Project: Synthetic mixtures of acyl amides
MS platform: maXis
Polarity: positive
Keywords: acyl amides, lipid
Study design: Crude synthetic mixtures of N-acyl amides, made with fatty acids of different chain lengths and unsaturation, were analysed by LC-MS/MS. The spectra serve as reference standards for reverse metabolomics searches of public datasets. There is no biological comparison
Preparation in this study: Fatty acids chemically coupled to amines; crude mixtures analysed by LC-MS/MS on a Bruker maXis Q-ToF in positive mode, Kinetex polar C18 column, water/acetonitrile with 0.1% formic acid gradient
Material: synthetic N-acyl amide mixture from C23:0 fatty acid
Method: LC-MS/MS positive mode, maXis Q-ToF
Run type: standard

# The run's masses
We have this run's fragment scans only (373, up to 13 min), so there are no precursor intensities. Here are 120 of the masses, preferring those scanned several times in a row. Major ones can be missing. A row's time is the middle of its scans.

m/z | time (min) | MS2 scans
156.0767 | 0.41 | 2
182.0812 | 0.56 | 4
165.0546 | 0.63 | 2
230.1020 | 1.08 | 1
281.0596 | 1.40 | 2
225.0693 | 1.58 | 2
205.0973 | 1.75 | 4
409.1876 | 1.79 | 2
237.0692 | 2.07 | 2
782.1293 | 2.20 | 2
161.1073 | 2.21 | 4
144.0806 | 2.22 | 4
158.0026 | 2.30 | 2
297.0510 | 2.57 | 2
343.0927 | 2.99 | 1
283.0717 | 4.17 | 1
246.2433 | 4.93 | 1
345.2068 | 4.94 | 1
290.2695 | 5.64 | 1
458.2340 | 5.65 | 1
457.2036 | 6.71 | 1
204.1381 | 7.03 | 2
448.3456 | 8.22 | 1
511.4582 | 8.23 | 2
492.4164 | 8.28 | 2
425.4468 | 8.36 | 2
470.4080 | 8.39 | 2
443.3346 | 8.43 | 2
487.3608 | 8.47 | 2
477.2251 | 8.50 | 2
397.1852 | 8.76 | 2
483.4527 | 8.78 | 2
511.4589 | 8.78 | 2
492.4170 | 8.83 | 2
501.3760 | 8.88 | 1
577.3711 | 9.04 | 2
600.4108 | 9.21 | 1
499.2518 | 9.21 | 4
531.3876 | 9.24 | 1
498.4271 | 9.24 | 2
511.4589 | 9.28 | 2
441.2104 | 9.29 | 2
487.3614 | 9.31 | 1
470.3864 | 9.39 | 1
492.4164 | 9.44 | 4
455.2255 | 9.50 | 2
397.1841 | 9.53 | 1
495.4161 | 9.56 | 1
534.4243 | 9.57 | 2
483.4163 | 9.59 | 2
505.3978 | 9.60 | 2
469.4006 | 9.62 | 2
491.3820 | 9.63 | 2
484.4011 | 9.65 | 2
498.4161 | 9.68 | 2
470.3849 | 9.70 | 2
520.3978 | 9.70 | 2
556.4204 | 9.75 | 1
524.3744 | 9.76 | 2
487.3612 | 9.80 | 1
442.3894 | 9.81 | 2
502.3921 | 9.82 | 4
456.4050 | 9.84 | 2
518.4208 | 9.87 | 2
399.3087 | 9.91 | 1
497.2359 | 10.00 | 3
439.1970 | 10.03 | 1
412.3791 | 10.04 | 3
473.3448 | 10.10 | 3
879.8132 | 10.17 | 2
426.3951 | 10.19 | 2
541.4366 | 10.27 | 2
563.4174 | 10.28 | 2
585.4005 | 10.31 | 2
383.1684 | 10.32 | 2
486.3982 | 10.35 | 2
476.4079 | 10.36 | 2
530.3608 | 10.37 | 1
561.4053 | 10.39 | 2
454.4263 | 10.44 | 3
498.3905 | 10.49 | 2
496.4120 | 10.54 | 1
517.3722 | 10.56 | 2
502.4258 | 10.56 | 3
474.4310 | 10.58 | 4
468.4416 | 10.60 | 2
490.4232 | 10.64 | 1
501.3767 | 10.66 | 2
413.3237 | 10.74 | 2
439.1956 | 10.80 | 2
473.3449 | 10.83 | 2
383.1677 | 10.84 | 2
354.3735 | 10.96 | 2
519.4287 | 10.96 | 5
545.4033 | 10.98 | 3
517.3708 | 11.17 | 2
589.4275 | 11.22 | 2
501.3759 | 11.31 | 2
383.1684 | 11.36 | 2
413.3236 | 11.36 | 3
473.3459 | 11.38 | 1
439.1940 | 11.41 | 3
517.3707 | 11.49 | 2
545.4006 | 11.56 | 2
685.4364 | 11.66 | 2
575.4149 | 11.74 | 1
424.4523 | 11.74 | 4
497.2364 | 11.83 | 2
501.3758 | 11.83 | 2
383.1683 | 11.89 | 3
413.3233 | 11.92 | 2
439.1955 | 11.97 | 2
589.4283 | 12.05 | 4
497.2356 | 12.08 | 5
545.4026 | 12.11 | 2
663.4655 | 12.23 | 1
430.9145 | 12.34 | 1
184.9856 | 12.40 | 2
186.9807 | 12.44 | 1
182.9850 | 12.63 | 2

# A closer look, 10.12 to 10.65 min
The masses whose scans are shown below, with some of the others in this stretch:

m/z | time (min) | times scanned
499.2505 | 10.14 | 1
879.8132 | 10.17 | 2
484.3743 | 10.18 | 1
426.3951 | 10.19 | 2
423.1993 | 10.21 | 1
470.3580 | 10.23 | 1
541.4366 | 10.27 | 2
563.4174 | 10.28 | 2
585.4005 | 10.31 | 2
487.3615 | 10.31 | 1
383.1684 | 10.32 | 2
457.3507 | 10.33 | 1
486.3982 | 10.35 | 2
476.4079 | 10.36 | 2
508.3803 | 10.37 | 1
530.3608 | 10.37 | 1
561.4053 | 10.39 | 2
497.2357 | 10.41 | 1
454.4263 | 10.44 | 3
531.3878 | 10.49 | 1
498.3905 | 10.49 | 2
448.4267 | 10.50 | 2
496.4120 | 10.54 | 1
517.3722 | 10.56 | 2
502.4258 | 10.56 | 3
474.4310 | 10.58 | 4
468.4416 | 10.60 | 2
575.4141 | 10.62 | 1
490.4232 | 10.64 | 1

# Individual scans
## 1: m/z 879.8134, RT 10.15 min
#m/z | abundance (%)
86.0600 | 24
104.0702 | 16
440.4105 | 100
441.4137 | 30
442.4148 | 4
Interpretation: Tentative composition C54H107N2O6+. This scan alone may not settle the call. Estimated probability 0.86.
Peak assignments:
86.0600: C4H8NO+
104.0702: C4H10NO2+
440.4105: C27H54NO3+

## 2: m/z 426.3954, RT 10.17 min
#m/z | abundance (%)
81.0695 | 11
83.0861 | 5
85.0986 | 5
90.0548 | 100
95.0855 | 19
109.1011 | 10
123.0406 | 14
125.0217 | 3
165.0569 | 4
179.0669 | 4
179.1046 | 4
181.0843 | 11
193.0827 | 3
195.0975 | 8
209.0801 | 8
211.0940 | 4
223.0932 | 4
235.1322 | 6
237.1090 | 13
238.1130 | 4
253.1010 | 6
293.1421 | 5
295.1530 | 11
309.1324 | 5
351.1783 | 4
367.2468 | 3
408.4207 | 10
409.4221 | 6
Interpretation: C26H52NO3+; most likely C26H51NO3 as [M+H]+. No structure assigned. Estimated probability 0.96. Class: Carboxylic acids and derivatives.
Ranked candidates for C26H51NO3 [M+H]+:
Ala-C23:0, CCCCCCCCCCCCCCCCCCCCCCC(=O)NC(C)C(=O)O (in silico): 0.11
something else: 0.89
Peak assignments:
81.0695: C6H9+
83.0861: C6H11+
90.0548: C3H8NO2+
95.0855: C7H11+
109.1011: C8H13+

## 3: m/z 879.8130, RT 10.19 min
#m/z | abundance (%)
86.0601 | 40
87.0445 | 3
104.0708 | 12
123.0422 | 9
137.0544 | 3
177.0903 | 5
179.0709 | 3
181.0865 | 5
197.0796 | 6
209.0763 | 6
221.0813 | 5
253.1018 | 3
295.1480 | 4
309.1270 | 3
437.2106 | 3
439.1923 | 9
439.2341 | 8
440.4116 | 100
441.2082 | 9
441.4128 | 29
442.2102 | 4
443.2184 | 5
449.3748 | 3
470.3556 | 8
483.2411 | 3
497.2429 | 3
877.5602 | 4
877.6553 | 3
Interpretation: Tentative composition C54H107N2O6+. This scan alone may not settle the call. Estimated probability 0.87.
Peak assignments:
86.0601: C4H8NO+
104.0708: C4H10NO2+
177.0903: C11H13O2+
197.0796: C10H13O4+
221.0813: C12H13O4+
440.4116: C30H52N2+•

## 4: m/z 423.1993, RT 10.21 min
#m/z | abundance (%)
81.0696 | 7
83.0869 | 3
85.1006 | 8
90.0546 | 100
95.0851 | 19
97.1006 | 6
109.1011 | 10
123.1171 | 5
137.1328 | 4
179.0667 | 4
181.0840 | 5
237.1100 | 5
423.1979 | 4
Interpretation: Small ions: 109.1011 C8H13+, 97.1006 C7H13+, 95.0851 C7H11+, 90.0546 C3H8NO2+, 85.1006 C6H13+, 81.0696 C6H9+.

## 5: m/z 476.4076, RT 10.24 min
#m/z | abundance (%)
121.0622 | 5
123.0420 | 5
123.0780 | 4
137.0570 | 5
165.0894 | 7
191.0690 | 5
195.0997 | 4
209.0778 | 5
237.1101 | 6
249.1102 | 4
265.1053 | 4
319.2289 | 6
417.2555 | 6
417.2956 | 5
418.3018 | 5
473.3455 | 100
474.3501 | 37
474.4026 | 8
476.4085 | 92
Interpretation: Composition C28H55NNaO3+; not identified further. This ion alone may not settle the call. Some main peaks are unassigned, so the spectrum may be mixed.

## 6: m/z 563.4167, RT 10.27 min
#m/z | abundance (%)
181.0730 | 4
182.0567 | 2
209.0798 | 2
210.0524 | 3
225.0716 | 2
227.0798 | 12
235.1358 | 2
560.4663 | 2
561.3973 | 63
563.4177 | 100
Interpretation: Composition C34H56N2NaO3+; not identified further. This ion alone may not settle the call.

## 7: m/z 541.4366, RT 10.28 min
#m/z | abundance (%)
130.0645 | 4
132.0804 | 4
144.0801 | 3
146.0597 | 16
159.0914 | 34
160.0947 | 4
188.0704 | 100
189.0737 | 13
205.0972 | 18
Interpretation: Neutral formula C34H56N2O3 ([M+H]+); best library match Trp-C23:0, SMILES C(CCCCCCCCCCCCCCCC)CCCCCC(=O)NC(Cc1c[nH]c2ccccc12)C(=O)O. Chain, branch and double-bond positions are not determined.
Peak assignments:
130.0645: C9H8N+
132.0804: C9H10N+
144.0801: C10H10N+
146.0597: C9H8NO+
159.0914: C10H11N2+
188.0704: C11H10NO2+
205.0972: C11H13N2O2+

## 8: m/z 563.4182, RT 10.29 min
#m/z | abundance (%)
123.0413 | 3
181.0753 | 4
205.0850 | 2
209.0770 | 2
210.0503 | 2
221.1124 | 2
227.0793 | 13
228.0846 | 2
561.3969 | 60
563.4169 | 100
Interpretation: Elutes with scan 7, and together they fit one molecule, C34H56N2O3, as [M+H]+ there and [M+Na]+ here. So this ion is probably C34H56N2NaO3+.

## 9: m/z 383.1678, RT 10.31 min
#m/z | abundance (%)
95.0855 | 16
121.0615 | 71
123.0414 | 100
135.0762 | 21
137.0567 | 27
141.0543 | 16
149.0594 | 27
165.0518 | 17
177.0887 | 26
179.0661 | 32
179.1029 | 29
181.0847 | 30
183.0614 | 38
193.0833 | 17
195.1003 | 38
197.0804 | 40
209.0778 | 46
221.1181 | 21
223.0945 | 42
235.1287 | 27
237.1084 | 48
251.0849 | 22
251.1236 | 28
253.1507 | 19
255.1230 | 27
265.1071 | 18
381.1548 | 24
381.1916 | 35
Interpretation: C17H28NaO8+; most likely C17H28O8 as [M+Na]+. No structure assigned. Estimated probability 0.85.
Peak assignments:
95.0855: C7H11+
121.0615: C6H10NaO+
137.0567: C6H10NaO2+
141.0543: C7H9O3+
149.0594: C9H9O2+
165.0518: C7H10NaO3+
177.0887: C9H14NaO2+
179.1029: C9H16NaO2+
181.0847: C10H13O3+
183.0614: C7H12NaO4+
193.0833: C9H14NaO3+
195.1003: C11H15O3+
197.0804: C10H13O4+
223.0945: C10H16NaO4+
237.1084: C11H18NaO4+
255.1230: C13H19O5+
265.1071: C14H17O5+

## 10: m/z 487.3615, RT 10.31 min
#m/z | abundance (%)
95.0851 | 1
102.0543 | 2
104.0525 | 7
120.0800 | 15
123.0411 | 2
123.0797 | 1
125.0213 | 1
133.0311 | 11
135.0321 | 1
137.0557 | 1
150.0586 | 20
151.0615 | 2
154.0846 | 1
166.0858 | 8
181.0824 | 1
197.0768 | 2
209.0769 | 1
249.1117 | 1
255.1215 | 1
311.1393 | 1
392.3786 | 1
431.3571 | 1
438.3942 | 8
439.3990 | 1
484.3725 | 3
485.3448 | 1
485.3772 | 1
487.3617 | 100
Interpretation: Small ions: 120.0800 C8H10N+, 102.0543 C4H8NO2+. Possible markers: 120.0800 (phenylalanine immonium).

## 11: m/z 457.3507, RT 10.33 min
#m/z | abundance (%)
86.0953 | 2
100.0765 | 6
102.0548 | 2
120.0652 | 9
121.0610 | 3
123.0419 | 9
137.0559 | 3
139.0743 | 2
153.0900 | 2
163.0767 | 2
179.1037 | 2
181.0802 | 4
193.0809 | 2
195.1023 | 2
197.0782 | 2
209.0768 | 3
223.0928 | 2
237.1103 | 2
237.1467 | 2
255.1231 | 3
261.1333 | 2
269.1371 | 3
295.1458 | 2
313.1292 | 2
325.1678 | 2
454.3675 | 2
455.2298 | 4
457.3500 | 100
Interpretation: Small ions: 120.0652 C4H10NO3+, 102.0548 C4H8NO2+.

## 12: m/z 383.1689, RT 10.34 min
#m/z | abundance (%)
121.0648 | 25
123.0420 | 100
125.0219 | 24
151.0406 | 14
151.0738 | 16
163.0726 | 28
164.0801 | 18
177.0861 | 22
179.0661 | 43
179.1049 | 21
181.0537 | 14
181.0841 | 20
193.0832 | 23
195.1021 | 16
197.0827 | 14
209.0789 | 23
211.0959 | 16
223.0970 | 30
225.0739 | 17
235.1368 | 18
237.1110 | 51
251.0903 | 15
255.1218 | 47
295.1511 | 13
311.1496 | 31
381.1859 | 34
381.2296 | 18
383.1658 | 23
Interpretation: C17H28NaO8+; most likely C17H28O8 as [M+Na]+. No structure assigned. This scan alone may not settle the call. Estimated probability 0.83.
Peak assignments:
121.0648: C8H9O+
163.0726: C8H12NaO2+
193.0832: C9H14NaO3+
195.1021: C11H15O3+
211.0959: C11H15O4+
237.1110: C13H17O4+
255.1218: C13H19O5+
295.1511: C14H24NaO5+ (C3H4O3 lost)
383.1658: precursor

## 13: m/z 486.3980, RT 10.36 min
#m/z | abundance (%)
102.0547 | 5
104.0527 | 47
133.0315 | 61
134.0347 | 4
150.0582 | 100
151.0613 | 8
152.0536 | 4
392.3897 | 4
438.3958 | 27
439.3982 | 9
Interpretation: C28H56NO3S+; most likely C28H55NO3S as [M+H]+. No structure assigned. Estimated probability 0.99. Class: Carboxylic acids and derivatives.
Ranked candidates for C28H55NO3S [M+H]+:
Met-C23:0, CCCCCCCCCCCCCCCCCCCCCCC(=O)NC(CCSC)C(=O)O (in silico): 0.11
something else: 0.89
Peak assignments:
102.0547: C4H8NO2+
104.0527: C4H10NS+
133.0315: C5H9O2S+
150.0582: C5H12NO2S+

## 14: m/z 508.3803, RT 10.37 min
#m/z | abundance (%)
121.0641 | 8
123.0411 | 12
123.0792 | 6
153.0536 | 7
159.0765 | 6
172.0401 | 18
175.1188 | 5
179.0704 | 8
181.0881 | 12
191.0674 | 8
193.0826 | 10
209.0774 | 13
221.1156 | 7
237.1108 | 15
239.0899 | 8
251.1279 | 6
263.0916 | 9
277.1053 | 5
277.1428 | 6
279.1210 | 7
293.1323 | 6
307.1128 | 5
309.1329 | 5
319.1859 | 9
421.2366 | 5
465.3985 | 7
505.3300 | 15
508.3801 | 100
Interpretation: Comes out with scan 13, and the two masses fit one molecule, C28H55NO3S, as [M+H]+ there and [M+Na]+ here. The ion is then C28H55NNaO3S+.

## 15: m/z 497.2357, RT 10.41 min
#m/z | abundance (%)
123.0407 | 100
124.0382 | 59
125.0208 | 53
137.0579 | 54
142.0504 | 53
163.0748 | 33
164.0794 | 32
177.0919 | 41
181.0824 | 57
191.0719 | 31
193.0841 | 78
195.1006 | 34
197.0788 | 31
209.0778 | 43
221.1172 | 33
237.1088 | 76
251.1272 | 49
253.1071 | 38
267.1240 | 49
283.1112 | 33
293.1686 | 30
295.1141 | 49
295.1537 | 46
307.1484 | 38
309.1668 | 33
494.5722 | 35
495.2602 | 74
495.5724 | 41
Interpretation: C23H38NaO10+; most likely C23H38O10 as [M+Na]+. No structure assigned. This scan alone may not settle the call. Estimated probability 0.85.
Peak assignments:
125.0208: C4H6NaO3+
137.0579: C6H10NaO2+
163.0748: C10H11O2+
181.0824: C8H14NaO3+
195.1006: C11H15O3+
197.0788: C8H14NaO4+
221.1172: C13H17O3+
237.1088: C11H18NaO4+
251.1272: C14H19O4+
253.1071: C13H17O5+
295.1141: C13H20NaO6+
295.1537: C16H23O5+
309.1668: C15H26NaO5+

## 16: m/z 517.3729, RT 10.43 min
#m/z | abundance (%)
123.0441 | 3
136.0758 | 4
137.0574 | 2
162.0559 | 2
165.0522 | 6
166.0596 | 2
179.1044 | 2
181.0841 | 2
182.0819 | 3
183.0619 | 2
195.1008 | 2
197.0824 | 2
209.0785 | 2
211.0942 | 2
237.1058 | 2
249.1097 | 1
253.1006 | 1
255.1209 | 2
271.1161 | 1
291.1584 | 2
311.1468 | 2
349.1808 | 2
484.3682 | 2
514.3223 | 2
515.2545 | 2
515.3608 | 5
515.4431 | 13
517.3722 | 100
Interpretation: Small ions: 136.0758 C8H10NO+. Possible markers: 136.0758 (tyrosine immonium).

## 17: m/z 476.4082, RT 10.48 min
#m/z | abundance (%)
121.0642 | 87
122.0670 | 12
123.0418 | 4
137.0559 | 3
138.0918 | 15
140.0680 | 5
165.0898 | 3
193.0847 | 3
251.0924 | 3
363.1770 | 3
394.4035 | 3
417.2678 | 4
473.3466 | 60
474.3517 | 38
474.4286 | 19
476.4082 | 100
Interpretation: Composition C28H55NNaO3+; not identified further. This ion alone may not settle the call.

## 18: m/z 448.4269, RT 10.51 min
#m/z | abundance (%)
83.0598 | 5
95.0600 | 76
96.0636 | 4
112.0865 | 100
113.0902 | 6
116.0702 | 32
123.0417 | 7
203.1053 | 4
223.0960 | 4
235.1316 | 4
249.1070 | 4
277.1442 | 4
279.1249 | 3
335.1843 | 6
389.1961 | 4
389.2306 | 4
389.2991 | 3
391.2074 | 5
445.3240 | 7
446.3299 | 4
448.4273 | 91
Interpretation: Small ions: 116.0702 C5H10NO2+, 112.0865 C5H10N3+, 95.0600 C5H7N2+, 83.0598 C4H7N2+.

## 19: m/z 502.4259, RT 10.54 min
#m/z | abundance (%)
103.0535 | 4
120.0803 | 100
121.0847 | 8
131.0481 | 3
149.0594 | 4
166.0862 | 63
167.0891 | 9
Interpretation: [M+H]+ of C32H55NO3; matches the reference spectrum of CCCCCCCCCCCCCCCCCCCCCCC(=O)NC(Cc1ccccc1)C(=O)O. Branching and double-bond position are not determined by this spectrum.
Peak assignments:
103.0535: C8H7+
120.0803: C8H10N+
131.0481: C9H7O+
149.0594: C9H9O2+
166.0862: C9H12NO2+

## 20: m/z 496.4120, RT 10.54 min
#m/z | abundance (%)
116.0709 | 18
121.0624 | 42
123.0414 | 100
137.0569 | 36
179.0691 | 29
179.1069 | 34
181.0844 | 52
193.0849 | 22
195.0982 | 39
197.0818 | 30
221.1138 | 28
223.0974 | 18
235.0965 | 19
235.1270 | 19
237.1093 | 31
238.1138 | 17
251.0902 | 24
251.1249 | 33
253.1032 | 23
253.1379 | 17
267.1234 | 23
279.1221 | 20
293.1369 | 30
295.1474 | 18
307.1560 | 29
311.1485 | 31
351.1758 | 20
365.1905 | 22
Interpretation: Composition C31H55NNaO2+; not identified further. This ion alone may not settle the call.

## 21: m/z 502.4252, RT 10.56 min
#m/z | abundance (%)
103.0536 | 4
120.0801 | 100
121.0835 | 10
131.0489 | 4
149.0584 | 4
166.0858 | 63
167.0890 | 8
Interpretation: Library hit: CCCCCCCCCCCCCCCCCCCCCCC(=O)NC(Cc1ccccc1)C(=O)O; C32H55NO3; [M+H]+. The spectrum does not place double bonds or branches.
Peak assignments:
103.0536: C8H7+
120.0801: C8H10N+
131.0489: C9H7O+
149.0584: C9H9O2+
166.0858: C9H12NO2+

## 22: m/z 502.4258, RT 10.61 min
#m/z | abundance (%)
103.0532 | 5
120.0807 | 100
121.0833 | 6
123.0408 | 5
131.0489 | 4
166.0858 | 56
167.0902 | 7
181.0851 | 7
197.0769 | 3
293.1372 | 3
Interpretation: [M+H]+ of C32H55NO3; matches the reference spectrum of C(CCCCCCCC)CCCCCCCCCCCCCC(=O)NC(Cc1ccccc1)C(=O)O. Branching and double-bond position are not determined by this spectrum.
Peak assignments:
103.0532: C8H7+
120.0807: C8H10N+
131.0489: C9H7O+
166.0858: C9H12NO2+

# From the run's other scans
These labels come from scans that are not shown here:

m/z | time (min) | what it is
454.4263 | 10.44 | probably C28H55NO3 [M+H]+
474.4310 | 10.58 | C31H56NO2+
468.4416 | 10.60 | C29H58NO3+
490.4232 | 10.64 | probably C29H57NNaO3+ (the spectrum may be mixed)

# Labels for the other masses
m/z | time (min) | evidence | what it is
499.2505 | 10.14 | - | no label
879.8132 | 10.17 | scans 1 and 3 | tentatively C54H107N2O6+
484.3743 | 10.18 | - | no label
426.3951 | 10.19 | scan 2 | probably C26H51NO3 [M+H]+
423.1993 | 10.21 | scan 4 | no label
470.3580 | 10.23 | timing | probably [M+2Na-H]+ of the molecule that gives 426.3951 (C26H51NO3)
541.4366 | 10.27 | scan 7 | putatively Trp-C23:0 or an isomer, C34H56N2O3 [M+H]+
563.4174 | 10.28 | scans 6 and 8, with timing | probably [M+Na]+ of the molecule that gives 541.4366 (putatively Trp-C23:0 or an isomer)
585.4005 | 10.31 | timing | probably [M+2Na-H]+ of the molecule that gives 541.4366 (putatively Trp-C23:0 or an isomer)
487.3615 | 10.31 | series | likely a PEG-type polymer or detergent, in a series 44.026 Da apart in neutral mass
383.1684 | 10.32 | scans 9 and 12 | probably C17H28O8 [M+Na]+
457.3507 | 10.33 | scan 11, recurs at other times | no label (perhaps background, or a peak's tail)
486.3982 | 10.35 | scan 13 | probably C28H55NO3S [M+H]+
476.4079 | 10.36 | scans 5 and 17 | probably C28H55NNaO3+ (the spectrum may be mixed)
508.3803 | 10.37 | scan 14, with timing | probably [M+Na]+ of the molecule that gives 486.3982 (C28H55NO3S)
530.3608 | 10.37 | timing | probably [M+2Na-H]+ of the molecule that gives 486.3982 (C28H55NO3S)
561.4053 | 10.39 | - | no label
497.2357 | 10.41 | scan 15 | probably C23H38O10 [M+Na]+
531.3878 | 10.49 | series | likely a PEG-type polymer or detergent, in a series 44.026 Da apart in neutral mass
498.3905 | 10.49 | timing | probably [M+2Na-H]+ of the molecule that gives 454.4263 (C28H55NO3)
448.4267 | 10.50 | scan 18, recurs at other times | no label (perhaps background, or a peak's tail)
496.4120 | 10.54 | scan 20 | probably C31H55NNaO2+
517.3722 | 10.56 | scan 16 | no label
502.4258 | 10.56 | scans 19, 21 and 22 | putatively CCCCCCCCCCCCCCCCCCCCCCC(=O)NC(Cc1ccccc1)C(=O)O or an isomer, C32H55NO3 [M+H]+
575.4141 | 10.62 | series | likely a PEG-type polymer or detergent, in a series 44.026 Da apart in neutral mass

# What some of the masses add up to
- At 10.19 min, 2 masses probably come from one molecule, C26H51NO3: 426.3951 [M+H]+ and 470.3580 [M+2Na-H]+.
- At 10.27 min, 3 masses probably come from one molecule, putatively Trp-C23:0 or an isomer (C34H56N2O3): 541.4366 [M+H]+, 563.4174 [M+Na]+ and 585.4005 [M+2Na-H]+.
- At 10.35 min, 3 masses probably come from one molecule, C28H55NO3S: 486.3982 [M+H]+, 508.3803 [M+Na]+ and 530.3608 [M+2Na-H]+.
- At 10.44 min, 2 masses probably come from one molecule, C28H55NO3: 454.4263 [M+H]+ and 498.3905 [M+2Na-H]+.